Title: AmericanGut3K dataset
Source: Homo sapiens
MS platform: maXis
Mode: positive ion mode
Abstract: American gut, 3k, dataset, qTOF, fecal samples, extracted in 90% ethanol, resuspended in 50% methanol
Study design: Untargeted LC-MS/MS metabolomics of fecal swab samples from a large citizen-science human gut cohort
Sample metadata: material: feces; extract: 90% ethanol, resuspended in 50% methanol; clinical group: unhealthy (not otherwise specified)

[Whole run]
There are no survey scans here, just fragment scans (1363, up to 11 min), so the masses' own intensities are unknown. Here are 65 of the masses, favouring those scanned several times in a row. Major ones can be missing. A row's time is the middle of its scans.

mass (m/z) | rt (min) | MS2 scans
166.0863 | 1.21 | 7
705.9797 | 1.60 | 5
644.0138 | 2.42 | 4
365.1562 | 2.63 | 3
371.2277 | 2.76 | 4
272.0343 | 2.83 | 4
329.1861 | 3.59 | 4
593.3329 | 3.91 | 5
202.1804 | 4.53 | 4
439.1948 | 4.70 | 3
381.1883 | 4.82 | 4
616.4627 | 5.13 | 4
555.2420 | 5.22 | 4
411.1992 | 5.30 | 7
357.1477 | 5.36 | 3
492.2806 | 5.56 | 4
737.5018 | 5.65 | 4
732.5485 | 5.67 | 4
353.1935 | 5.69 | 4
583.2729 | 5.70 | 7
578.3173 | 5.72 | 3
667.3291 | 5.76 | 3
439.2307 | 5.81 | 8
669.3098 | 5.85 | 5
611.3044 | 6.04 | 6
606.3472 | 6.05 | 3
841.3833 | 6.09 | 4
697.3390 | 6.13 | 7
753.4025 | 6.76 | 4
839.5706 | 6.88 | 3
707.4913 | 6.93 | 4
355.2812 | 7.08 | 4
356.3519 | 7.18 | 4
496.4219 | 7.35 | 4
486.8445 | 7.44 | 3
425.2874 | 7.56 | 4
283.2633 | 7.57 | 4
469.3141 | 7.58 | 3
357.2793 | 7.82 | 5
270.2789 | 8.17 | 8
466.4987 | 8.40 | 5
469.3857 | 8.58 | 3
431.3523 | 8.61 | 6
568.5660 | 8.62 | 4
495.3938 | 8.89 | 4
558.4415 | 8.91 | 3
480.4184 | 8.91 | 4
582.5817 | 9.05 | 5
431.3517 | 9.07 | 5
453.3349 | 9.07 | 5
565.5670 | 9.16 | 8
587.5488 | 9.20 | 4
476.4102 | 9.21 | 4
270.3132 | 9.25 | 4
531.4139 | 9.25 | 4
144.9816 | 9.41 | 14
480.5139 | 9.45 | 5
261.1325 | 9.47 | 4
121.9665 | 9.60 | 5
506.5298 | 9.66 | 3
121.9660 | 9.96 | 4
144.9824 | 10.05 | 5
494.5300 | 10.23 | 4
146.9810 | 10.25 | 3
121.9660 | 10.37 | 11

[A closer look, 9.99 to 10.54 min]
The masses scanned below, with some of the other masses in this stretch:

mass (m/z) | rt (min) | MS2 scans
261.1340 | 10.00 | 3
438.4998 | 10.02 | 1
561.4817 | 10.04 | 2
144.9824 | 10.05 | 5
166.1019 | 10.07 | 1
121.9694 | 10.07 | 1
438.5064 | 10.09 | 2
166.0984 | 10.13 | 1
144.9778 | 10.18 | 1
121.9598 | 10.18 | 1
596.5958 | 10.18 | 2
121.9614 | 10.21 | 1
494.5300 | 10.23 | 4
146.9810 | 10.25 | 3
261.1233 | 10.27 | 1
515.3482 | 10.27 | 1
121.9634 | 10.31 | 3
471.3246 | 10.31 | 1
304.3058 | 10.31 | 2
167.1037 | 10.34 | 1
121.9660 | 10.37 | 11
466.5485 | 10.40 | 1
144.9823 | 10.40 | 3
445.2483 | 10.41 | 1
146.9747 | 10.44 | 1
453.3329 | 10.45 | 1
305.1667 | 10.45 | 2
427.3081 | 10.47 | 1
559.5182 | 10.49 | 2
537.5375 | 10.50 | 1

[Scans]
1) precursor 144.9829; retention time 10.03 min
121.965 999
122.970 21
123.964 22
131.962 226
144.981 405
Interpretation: Likely inorganic or metal-containing ion. (p = 0.80)

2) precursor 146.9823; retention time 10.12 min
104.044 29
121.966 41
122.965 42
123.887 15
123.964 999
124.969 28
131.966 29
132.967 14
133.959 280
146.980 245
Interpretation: Likely inorganic or metal-containing ion. (p = 0.80)

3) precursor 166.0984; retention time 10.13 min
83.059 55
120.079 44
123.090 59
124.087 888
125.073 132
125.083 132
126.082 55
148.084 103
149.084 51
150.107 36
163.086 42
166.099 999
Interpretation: Ranked ion formulas (unconfirmed): C8H12N3O+ 0.21. Precursor loses C2H2O to 124.087.

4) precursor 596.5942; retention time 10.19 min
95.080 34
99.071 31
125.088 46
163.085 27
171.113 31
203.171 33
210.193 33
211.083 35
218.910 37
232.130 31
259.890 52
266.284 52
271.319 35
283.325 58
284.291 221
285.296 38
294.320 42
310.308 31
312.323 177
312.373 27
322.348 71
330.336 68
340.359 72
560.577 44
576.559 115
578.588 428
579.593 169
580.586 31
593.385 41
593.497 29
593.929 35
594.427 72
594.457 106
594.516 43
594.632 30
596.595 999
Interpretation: Ion formula probably C38H78NO3+. (p = 0.65).
Ranked candidates for C38H77NO3 [M+H]+: N-[(4S,5R)-1,5-dihydroxyicosan-4-yl]octadecanamide, CCCCCCCCCCCCCCCCCC(=O)NC(CCCO)C(O)CCCCCCCCCCCCCCC, p=0.09 | not listed, p=0.91
Fragment ions: m/z 266.284 C18H36N+ | m/z 322.348 C22H44N+ | m/z 330.336 C20H44NO2+ | m/z 340.359 C22H46NO+ | m/z 560.577 C38H74NO+ loss of 2 H2O | m/z 578.588 C38H76NO2+ loss of H2O | m/z 596.595 precursor

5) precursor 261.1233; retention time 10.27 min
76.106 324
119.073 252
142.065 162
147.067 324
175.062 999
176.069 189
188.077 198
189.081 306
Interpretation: Ion C14H17N2O3+, likely [M+H]+ of C14H16N2O3; structure open. (p = 0.80).
Fragment ions: m/z 119.073 C8H9N+• | m/z 142.065 C10H8N+ | m/z 147.067 C9H9NO+• | m/z 175.062 C10H9NO2+•

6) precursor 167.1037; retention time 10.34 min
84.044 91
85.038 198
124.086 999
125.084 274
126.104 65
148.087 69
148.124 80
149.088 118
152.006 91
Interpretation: Ion formula probably C6H11N6+. A better scan would help confirm this.

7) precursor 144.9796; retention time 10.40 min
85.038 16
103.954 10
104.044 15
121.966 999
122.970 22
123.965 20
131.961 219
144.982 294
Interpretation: Likely inorganic or metal-containing ion. (p = 0.80)

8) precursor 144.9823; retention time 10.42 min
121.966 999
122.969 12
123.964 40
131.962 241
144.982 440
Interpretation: Likely inorganic or metal-containing ion. (p = 0.80)

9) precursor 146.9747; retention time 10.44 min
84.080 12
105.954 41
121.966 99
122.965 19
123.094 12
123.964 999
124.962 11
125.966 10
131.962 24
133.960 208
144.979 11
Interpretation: Likely inorganic or metal-containing ion. (p = 0.80)

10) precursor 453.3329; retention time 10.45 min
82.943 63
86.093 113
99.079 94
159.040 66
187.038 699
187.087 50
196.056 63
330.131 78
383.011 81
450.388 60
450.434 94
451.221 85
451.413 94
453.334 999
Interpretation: Ion formula probably C30H45O3+. A better scan would help confirm this. (p = 0.77).
Fragment ions: m/z 187.038 C11H7O3+ | m/z 453.334 precursor

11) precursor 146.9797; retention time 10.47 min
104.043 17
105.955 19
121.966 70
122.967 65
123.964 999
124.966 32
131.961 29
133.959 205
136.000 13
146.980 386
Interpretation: Likely inorganic or metal-containing ion. (p = 0.80)

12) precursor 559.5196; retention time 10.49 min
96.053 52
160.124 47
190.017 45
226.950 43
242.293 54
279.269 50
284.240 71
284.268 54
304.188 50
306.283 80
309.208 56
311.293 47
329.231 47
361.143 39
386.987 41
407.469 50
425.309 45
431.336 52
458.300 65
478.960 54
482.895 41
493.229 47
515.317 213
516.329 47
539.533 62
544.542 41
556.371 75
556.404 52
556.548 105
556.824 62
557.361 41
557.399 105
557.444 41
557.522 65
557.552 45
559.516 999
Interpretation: Ion formula probably C34H68N2NaO2+. This ion alone may not settle the call.

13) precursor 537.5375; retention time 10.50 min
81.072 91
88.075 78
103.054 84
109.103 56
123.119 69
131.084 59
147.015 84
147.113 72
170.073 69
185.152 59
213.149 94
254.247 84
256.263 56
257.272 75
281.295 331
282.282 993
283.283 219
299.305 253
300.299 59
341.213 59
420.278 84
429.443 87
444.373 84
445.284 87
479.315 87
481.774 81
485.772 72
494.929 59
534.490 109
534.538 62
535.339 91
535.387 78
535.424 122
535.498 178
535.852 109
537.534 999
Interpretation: Ion formula probably C34H69N2O2+. A better scan would help confirm this.

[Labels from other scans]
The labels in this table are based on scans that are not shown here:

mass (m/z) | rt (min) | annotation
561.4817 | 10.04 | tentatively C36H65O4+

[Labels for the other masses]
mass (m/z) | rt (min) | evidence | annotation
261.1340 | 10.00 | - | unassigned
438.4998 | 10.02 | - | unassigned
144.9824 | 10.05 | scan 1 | probably an inorganic or metal-containing ion
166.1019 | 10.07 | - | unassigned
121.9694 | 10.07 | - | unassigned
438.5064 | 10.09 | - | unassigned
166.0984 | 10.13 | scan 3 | unassigned
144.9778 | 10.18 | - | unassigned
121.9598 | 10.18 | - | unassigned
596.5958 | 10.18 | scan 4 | tentatively C38H78NO3+
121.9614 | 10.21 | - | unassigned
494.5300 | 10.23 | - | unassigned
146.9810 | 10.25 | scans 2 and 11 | probably an inorganic or metal-containing ion
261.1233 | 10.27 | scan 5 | probably C14H16N2O3 [M+H]+
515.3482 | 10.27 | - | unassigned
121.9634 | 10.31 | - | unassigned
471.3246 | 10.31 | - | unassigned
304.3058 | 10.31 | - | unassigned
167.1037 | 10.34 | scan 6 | tentatively C6H11N6+
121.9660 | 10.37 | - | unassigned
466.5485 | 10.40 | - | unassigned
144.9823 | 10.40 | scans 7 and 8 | probably an inorganic or metal-containing ion
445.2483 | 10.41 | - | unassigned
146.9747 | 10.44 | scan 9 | probably an inorganic or metal-containing ion
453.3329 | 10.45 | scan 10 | tentatively C30H45O3+
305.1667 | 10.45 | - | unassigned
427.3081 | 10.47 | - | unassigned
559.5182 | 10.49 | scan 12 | tentatively C34H68N2NaO2+
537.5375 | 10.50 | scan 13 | tentatively C34H69N2O2+